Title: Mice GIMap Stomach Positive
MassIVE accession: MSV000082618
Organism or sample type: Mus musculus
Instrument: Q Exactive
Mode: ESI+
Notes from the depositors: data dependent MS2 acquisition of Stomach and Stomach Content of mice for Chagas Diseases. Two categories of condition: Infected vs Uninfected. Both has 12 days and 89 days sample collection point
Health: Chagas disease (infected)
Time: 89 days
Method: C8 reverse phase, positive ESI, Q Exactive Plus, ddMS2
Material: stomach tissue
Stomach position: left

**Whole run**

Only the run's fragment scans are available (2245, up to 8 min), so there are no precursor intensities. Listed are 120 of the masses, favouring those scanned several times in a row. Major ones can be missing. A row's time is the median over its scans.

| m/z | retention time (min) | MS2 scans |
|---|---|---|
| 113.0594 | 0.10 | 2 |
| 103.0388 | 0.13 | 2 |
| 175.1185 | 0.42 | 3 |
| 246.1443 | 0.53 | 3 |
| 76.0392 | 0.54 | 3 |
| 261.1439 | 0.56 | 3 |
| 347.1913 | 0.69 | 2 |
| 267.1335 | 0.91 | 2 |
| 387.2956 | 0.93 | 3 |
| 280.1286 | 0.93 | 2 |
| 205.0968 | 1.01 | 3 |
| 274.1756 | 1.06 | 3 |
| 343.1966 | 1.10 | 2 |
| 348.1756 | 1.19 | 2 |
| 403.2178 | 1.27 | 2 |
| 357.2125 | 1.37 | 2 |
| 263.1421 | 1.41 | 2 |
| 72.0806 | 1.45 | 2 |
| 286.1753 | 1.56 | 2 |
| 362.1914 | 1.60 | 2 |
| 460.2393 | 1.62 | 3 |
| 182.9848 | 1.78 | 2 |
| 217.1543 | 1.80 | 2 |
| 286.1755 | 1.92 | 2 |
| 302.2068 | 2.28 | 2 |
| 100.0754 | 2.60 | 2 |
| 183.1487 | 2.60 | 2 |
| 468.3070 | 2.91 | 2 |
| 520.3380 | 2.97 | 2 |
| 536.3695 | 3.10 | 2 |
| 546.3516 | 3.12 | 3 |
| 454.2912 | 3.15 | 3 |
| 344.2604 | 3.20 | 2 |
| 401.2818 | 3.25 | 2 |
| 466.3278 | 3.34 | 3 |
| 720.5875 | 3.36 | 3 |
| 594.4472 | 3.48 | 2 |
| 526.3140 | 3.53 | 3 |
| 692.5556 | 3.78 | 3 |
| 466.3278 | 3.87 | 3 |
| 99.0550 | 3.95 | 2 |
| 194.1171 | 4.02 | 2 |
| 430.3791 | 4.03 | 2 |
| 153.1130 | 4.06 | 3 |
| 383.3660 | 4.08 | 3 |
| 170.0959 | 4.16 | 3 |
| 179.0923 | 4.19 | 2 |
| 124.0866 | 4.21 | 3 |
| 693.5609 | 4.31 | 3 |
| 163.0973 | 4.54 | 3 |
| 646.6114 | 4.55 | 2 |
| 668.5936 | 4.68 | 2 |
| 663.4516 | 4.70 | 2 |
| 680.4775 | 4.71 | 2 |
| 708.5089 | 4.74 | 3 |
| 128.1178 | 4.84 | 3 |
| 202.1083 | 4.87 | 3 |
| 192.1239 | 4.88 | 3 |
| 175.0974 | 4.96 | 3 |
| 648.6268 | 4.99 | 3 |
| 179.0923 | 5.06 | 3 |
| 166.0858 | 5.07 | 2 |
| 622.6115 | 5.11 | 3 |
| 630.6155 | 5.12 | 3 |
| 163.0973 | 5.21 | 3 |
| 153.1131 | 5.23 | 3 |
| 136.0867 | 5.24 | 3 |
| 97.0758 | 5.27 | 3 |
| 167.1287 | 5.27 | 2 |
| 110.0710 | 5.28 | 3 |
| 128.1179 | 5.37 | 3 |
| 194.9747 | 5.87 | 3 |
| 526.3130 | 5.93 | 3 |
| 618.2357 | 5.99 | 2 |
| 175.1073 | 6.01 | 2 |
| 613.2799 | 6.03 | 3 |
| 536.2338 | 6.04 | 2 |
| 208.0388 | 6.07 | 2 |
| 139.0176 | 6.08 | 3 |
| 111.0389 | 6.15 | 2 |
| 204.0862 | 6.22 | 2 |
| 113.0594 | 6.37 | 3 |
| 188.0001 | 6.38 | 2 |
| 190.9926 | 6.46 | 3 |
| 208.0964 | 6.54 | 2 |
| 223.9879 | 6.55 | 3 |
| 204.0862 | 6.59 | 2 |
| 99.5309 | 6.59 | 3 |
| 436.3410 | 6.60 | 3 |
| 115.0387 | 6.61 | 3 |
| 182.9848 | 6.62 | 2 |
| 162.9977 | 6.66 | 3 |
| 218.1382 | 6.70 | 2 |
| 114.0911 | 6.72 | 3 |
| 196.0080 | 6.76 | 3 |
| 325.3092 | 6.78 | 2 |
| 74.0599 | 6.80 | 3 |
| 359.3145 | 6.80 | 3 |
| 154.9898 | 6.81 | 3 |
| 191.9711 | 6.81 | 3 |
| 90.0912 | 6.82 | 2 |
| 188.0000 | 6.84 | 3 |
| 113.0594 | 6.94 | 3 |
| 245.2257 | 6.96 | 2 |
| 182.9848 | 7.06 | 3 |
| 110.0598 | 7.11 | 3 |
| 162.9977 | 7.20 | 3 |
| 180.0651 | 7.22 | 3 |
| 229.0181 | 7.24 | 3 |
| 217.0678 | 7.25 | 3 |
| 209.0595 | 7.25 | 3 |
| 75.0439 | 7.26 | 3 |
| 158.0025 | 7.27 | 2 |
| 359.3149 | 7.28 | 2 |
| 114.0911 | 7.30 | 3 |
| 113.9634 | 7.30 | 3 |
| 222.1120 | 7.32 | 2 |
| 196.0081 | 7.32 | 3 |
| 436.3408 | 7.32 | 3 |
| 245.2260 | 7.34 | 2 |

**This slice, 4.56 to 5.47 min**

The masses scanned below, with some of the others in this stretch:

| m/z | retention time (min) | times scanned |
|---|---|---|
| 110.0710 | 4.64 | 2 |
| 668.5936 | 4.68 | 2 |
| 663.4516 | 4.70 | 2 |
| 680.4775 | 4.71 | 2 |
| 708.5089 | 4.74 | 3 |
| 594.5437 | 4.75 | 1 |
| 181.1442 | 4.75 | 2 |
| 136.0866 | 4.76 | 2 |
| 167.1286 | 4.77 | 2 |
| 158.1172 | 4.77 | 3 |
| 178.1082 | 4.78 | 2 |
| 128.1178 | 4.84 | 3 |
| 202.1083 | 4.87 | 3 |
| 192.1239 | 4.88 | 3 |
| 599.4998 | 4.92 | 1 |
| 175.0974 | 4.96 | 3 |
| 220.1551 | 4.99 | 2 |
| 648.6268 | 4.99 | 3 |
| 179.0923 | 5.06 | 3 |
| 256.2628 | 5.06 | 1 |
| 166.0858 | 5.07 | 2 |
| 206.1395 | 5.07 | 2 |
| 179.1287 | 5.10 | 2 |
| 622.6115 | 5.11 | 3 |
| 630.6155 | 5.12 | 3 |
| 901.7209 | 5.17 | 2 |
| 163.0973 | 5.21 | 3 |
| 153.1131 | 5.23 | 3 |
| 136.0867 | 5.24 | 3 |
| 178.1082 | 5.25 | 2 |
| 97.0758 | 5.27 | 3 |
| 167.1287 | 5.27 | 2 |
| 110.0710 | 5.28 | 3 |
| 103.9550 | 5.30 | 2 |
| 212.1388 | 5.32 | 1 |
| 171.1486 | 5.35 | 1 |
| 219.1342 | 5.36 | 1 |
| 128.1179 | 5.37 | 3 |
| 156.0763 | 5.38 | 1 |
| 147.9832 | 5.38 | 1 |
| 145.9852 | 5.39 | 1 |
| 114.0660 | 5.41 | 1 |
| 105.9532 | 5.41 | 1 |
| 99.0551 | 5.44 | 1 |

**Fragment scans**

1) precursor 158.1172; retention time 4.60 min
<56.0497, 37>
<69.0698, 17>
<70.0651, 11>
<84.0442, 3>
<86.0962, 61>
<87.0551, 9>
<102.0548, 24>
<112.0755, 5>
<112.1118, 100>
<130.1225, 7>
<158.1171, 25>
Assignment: Likely formula C8H15NO2 ([M+H]+, ion C8H16NO2+). (p = 0.88). Class: Carboxylic acids and derivatives.
Candidates for C8H15NO2 [M+H]+, with the chance of each: 0.13 2-(ethenylamino)-4-methylpentanoic acid, C=CNC(CC(C)C)C(=O)O | 0.04 2-methyl-4-(2-methylpropyl)-1,3-oxazolidin-5-one, CC(C)CC1NC(C)OC1=O | 0.83 not listed
Peaks: 56.0497 C3H6N+ (loss of C5H10O2) | 69.0698 C5H9+ (loss of C3H7NO2) | 70.0651 C4H8N+ (loss of C4H8O2) | 86.0962 C5H12N+ (loss of C3H4O2) | 102.0548 C4H8NO2+ (loss of C4H8) | 112.0755 C6H10NO+ (loss of C2H6O) | 112.1118 C7H14N+ (loss of CH2O2) | 130.1225 C7H16NO+ (loss of CO) | 158.1171 C8H16NO2+ (precursor)

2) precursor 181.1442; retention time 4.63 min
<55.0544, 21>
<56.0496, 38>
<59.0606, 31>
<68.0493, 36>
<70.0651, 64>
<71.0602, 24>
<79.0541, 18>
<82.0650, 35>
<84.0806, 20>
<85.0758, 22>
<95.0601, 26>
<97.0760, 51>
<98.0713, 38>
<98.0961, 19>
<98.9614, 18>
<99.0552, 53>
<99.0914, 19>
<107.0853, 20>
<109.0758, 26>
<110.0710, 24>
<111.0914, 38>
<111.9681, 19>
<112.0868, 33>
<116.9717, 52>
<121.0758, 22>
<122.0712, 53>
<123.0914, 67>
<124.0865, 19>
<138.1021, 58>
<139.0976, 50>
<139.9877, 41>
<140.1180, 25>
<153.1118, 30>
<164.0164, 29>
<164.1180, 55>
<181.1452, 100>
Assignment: Ion formula C9H17N4+; adduct and structure open. (p = 0.95).
Peaks: 55.0544 C4H7+ (loss of C5H10N4) | 56.0496 C3H6N+ (loss of C6H11N3) | 59.0606 C2H7N2+ (loss of C7H10N2) | 68.0493 C4H6N+ (loss of C5H11N3) | 70.0651 C4H8N+ (loss of C5H9N3) | 71.0602 C3H7N2+ (loss of C6H10N2) | 79.0541 C6H7+ (loss of C3H10N4) | 82.0650 C5H8N+ (loss of C4H9N3) | 84.0806 C5H10N+ (loss of C4H7N3) | 85.0758 C4H9N2+ (loss of C5H8N2) | 95.0601 C5H7N2+ (loss of C4H10N2) | 97.0760 C5H9N2+ (loss of C4H8N2) | 98.0713 C4H8N3+ (loss of C5H9N) | 98.0961 C6H12N+ (loss of C3H5N3) | 99.0914 C5H11N2+ (loss of C4H6N2) | 109.0758 C6H9N2+ (loss of C3H8N2) | 110.0710 C5H8N3+ (loss of C4H9N) | 111.0914 C6H11N2+ (loss of C3H6N2) | 112.0868 C5H10N3+ (loss of C4H7N) | 121.0758 C7H9N2+ (loss of C2H8N2) | 122.0712 C6H8N3+ (loss of C3H9N) | 123.0914 C7H11N2+ (loss of C2H6N2) | 124.0865 C6H10N3+ (loss of C3H7N) | 138.1021 C7H12N3+ (loss of C2H5N) | 139.0976 C6H11N4+ (loss of C3H6) | 140.1180 C7H14N3+ (loss of C2H3N) | 164.1180 C9H14N3+ (loss of NH3) | 181.1452 C9H17N4+ (precursor)

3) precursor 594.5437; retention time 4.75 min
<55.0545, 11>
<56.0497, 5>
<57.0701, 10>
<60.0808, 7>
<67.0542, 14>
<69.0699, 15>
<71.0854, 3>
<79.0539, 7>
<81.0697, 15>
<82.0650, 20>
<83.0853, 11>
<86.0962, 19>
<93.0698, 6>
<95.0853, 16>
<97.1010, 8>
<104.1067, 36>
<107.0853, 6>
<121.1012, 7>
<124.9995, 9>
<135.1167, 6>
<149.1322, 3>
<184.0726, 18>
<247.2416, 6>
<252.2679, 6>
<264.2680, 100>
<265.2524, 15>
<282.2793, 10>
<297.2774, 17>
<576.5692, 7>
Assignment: Ion formula probably C37H72NO4+. (p = 0.78).
Peaks: 55.0545 C4H7+ | 56.0497 C3H6N+ | 57.0701 C4H9+ | 60.0808 C3H10N+ | 67.0542 C5H7+ | 69.0699 C5H9+ | 79.0539 C6H7+ | 81.0697 C6H9+ | 82.0650 C5H8N+ | 83.0853 C6H11+ | 86.0962 C5H12N+ | 93.0698 C7H9+ | 95.0853 C7H11+ | 97.1010 C7H13+ | 104.1067 C5H14NO+ | 107.0853 C8H11+ | 121.1012 C9H13+ | 135.1167 C10H15+ | 247.2416 C18H31+ | 252.2679 C17H34N+ | 264.2680 C18H34N+ | 265.2524 C18H33O+ | 282.2793 C18H36NO+ | 297.2774 C19H37O2+

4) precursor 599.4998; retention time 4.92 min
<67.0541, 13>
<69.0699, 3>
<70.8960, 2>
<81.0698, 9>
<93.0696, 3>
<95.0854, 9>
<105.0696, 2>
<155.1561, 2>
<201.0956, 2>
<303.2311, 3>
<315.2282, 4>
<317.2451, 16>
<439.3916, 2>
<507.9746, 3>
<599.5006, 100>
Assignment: Ion formula probably C37H68NaO4+.
Peaks: 67.0541 C5H7+ | 69.0699 C5H9+ | 81.0698 C6H9+ | 93.0696 C7H9+ | 95.0854 C7H11+ | 105.0696 C8H9+ | 303.2311 C20H31O2+ | 315.2282 C19H32NaO2+ | 317.2451 C19H34NaO2+ | 439.3916 C29H52NaO+ (loss of C8H16O3) | 599.5006 C37H68NaO4+ (precursor)

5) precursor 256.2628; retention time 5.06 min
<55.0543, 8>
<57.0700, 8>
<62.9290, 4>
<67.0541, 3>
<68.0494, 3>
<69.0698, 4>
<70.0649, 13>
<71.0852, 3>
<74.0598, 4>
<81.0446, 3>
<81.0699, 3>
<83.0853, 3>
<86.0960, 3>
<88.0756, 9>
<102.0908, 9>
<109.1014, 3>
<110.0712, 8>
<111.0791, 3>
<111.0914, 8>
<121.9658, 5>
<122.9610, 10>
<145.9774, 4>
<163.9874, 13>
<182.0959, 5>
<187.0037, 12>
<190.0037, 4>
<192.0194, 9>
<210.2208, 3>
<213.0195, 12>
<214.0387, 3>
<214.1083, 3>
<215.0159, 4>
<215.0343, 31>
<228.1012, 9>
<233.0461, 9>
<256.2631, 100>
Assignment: Ion formula probably C16H34NO+.

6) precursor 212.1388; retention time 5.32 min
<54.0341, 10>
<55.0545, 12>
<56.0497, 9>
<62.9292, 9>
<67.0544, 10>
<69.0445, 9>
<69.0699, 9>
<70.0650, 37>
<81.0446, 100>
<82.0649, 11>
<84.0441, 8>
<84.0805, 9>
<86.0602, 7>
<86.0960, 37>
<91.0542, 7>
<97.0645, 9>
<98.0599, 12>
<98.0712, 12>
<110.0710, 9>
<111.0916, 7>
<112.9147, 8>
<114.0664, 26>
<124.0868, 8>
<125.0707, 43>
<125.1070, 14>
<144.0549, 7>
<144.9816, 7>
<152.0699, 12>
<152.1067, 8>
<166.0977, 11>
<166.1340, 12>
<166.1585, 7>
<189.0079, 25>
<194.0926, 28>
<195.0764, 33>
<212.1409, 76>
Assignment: Losses from the precursor: CH2O2 to 166.1340, C2H6O to 166.0977. Candidate ion formulas, none certain: C10H18N3O2+ 0.77. Top candidate: [M+H]+ of C10H17N3O2. Under C10H18N3O2+: fragment formulas: 166.1340 C9H16N3+, 166.0977 C8H12N3O+, 152.1067 C9H14NO+, 152.0699 C8H10NO2+, 125.1070 C7H13N2+, 125.0707 C6H9N2O+, 124.0868 C6H10N3+, 114.0664 C4H8N3O+, 111.0916 C6H11N2+, 110.0710 C5H8N3+, 98.0712 C4H8N3+, 98.0599 C5H8NO+, 97.0645 C6H9O+, 91.0542 C7H7+, 86.0960 C5H12N+, 86.0602 C4H8NO+, 84.0805 C5H10N+, 84.0441 C4H6NO+, 82.0649 C5H8N+, 81.0446 C4H5N2+, 70.0650 C4H8N+, 69.0699 C5H9+, 69.0445 C3H5N2+, 67.0544 C5H7+, 56.0497 C3H6N+, 55.0545 C4H7+, 54.0341 C3H4N+. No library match.

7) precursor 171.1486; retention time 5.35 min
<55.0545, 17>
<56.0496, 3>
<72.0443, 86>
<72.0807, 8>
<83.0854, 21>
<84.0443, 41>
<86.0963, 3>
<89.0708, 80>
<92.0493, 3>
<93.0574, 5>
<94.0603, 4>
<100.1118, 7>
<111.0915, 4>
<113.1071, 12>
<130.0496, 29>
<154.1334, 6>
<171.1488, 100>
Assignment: Likely formula C9H18N2O ([M+H]+, ion C9H19N2O+). (p = 0.80).
Peaks: 55.0545 C4H7+ (loss of C5H12N2O) | 72.0443 C3H6NO+ (loss of C6H13N) | 72.0807 C4H10N+ (loss of C5H9NO) | 83.0854 C6H11+ (loss of C3H8N2O) | 84.0443 C4H6NO+ (loss of C5H13N) | 89.0708 C3H9N2O+ (loss of C6H10) | 100.1118 C6H14N+ (loss of C3H5NO) | 111.0915 C6H11N2+ (loss of C3H8O) | 113.1071 C6H13N2+ (loss of C3H6O) | 171.1488 C9H19N2O+ (precursor)

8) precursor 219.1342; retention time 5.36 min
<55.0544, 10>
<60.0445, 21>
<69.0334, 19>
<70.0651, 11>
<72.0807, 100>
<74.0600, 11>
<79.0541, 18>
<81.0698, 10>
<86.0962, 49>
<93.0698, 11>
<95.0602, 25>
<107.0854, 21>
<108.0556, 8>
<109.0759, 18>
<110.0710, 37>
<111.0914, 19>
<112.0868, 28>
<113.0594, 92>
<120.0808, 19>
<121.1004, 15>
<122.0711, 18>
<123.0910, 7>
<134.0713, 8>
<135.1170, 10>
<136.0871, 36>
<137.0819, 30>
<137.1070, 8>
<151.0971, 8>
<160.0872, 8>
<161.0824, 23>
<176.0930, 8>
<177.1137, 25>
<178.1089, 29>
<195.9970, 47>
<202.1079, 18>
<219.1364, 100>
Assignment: Losses from the precursor: NH3 to 202.1079. Fragments with one fitting formula: 137.0819 C6H9N4+, 135.1170 C10H15+, 134.0713 C7H8N3+, 122.0711 C6H8N3+, 121.1004 C9H13+, 113.0594 C6H9O2+, 112.0868 C5H10N3+, 111.0914 C6H11N2+, 110.0710 C5H8N3+, 108.0556 C5H6N3+, 107.0854 C8H11+, 93.0698 C7H9+, 86.0962 C5H12N+, 81.0698 C6H9+, 79.0541 C6H7+, 74.0600 C3H8NO+, 72.0807 C4H10N+, 70.0651 C4H8N+, 69.0334 C4H5O+, 60.0445 C2H6NO+, 55.0544 C4H7+. Commonly read as 110.0710 (histidine immonium), 86.0962 (leucine or isoleucine immonium), though other structures fit. No formula scored well. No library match.

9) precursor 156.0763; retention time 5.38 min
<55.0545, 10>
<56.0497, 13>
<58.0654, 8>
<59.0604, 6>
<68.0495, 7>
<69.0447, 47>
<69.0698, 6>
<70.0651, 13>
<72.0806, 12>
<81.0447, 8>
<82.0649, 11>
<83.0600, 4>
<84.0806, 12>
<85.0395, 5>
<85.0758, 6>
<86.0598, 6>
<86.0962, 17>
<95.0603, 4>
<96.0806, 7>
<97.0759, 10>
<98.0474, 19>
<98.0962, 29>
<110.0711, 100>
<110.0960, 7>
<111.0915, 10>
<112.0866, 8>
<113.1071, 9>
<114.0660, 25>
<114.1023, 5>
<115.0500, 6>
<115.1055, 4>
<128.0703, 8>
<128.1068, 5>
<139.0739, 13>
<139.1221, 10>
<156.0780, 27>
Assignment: [M+H]+ of C6H9N3O2, probably histidine, NC(Cc1c[nH]cn1)C(=O)O. (p = 0.72).
Candidates for C6H9N3O2 [M+H]+, with the chance of each: 0.72 histidine, NC(Cc1c[nH]cn1)C(=O)O | 0.28 not listed
Peaks: 55.0545 C4H7+ (loss of C2H3N3O2) | 56.0497 C3H6N+ (loss of C3H4N2O2) | 58.0654 C3H8N+ (loss of C3H2N2O2) | 59.0604 C2H7N2+ (loss of C4H3NO2) | 68.0495 C4H6N+ (loss of C2H4N2O2) | 69.0447 C3H5N2+ (loss of C3H5NO2) | 69.0698 C5H9+ (loss of CHN3O2) | 70.0651 C4H8N+ (loss of C2H2N2O2) | 72.0806 C4H10N+ (loss of C2N2O2) | 81.0447 C4H5N2+ from *Cc1c[nH]cn1 | 82.0649 C5H8N+ (loss of CH2N2O2) | 83.0600 C4H7N2+ from *Cc1c[nH]cn1 | 84.0806 C5H10N+ (loss of CN2O2) | 85.0395 C3H5N2O+ (loss of C3H5NO) | 85.0758 C4H9N2+ (loss of C2HNO2) | 86.0598 C4H8NO+ (loss of C2H2N2O) | 95.0603 C5H7N2+ (loss of CH3NO2) | 97.0759 C5H9N2+ (loss of CHNO2) | 110.0711 C5H8N3+ histidine immonium | 112.0866 C5H10N3+ (loss of CO2) | 114.0660 C4H8N3O+ (loss of C2H2O) | 115.0500 C4H7N2O2+ (loss of C2H3N) | 139.0739 C6H9N3O+• | 156.0780 C6H10N3O2+ (precursor)

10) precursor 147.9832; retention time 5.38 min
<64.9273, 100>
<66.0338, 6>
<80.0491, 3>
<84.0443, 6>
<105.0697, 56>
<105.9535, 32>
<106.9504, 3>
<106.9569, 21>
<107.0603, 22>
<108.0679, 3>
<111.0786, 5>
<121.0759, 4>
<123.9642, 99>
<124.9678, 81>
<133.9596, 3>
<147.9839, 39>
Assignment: Reads as inorganic or metal-containing ion. (p = 0.80)

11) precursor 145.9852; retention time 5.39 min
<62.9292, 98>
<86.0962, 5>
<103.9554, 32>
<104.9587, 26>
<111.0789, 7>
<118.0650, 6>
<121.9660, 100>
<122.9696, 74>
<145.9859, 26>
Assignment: Reads as inorganic or metal-containing ion. (p = 0.80)

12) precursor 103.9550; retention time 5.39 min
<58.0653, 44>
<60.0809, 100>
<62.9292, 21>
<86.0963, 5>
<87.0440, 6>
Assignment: No formula scored well. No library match.

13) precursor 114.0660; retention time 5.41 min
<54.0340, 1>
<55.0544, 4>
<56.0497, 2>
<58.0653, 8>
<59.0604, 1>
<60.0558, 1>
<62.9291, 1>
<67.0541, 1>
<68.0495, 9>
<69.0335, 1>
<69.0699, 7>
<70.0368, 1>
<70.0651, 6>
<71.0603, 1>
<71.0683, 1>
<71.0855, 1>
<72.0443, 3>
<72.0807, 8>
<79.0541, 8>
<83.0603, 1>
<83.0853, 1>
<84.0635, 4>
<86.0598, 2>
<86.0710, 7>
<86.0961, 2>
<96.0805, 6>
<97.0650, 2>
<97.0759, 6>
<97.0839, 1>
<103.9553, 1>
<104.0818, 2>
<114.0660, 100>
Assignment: Ion formula C4H8N3O+; adduct and structure open. May be an in-source fragment.

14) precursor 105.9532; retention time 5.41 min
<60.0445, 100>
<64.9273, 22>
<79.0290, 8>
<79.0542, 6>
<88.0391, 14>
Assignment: No formula scored well. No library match.

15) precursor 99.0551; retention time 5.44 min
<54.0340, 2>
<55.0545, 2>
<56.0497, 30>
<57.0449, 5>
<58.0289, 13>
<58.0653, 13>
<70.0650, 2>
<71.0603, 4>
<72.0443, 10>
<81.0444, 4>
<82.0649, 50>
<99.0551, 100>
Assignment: Likely formula C4H6N2O ([M+H]+, ion C4H7N2O+).

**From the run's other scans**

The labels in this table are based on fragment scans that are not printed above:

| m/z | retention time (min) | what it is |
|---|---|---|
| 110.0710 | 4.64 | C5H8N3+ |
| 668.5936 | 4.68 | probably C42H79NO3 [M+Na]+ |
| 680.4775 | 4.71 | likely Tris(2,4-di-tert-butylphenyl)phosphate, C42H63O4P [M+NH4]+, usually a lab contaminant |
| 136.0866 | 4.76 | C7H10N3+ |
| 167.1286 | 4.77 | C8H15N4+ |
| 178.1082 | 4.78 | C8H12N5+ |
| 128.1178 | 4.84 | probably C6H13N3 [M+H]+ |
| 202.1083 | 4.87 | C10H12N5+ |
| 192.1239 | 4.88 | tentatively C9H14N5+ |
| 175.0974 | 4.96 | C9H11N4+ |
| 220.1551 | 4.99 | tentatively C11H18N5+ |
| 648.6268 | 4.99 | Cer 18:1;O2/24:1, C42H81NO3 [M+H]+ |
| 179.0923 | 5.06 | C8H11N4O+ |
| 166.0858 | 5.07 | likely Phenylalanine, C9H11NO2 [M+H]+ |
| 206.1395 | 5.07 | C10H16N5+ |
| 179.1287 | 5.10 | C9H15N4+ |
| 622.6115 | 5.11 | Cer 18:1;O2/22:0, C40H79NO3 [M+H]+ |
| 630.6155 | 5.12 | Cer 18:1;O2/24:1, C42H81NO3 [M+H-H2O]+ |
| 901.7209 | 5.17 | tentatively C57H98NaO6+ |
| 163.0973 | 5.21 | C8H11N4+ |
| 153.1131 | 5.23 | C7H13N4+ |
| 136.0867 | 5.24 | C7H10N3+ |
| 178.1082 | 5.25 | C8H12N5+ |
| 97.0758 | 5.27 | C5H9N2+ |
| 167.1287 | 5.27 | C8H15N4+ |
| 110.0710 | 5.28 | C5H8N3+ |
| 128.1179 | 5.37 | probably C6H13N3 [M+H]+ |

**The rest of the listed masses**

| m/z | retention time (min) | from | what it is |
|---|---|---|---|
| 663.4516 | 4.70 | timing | probably [M+H]+ of the molecule that gives 680.4775 (likely Tris(2,4-di-tert-butylphenyl)phosphate), usually a lab contaminant |
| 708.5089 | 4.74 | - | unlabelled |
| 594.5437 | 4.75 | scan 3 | tentatively C37H72NO4+ |
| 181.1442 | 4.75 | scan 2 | C9H17N4+ |
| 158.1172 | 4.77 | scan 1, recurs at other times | probably C8H15NO2 [M+H]+ (perhaps background, or a peak's tail) |
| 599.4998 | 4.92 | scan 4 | tentatively C37H68NaO4+ |
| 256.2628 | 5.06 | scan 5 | tentatively C16H34NO+ |
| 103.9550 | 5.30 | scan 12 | unlabelled |
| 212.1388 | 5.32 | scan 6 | unlabelled |
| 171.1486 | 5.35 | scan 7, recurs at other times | probably C9H18N2O [M+H]+ (perhaps background, or a peak's tail) |
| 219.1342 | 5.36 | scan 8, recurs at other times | unlabelled (perhaps background, or a peak's tail) |
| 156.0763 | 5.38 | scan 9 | likely histidine, C6H9N3O2 [M+H]+ |
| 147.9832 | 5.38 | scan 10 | probably an inorganic or metal-containing ion |
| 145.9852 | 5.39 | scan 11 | probably an inorganic or metal-containing ion |
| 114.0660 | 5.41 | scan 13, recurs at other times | probably C4H8N3O+ (perhaps background, or a peak's tail) |
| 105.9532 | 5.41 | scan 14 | unlabelled |
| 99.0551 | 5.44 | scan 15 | probably C4H6N2O [M+H]+ |

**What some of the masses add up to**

- At 4.71 min, 2 masses probably come from one molecule, likely Tris(2,4-di-tert-butylphenyl)phosphate (C42H63O4P), usually a lab contaminant: 680.4775 [M+NH4]+ and 663.4516 [M+H]+.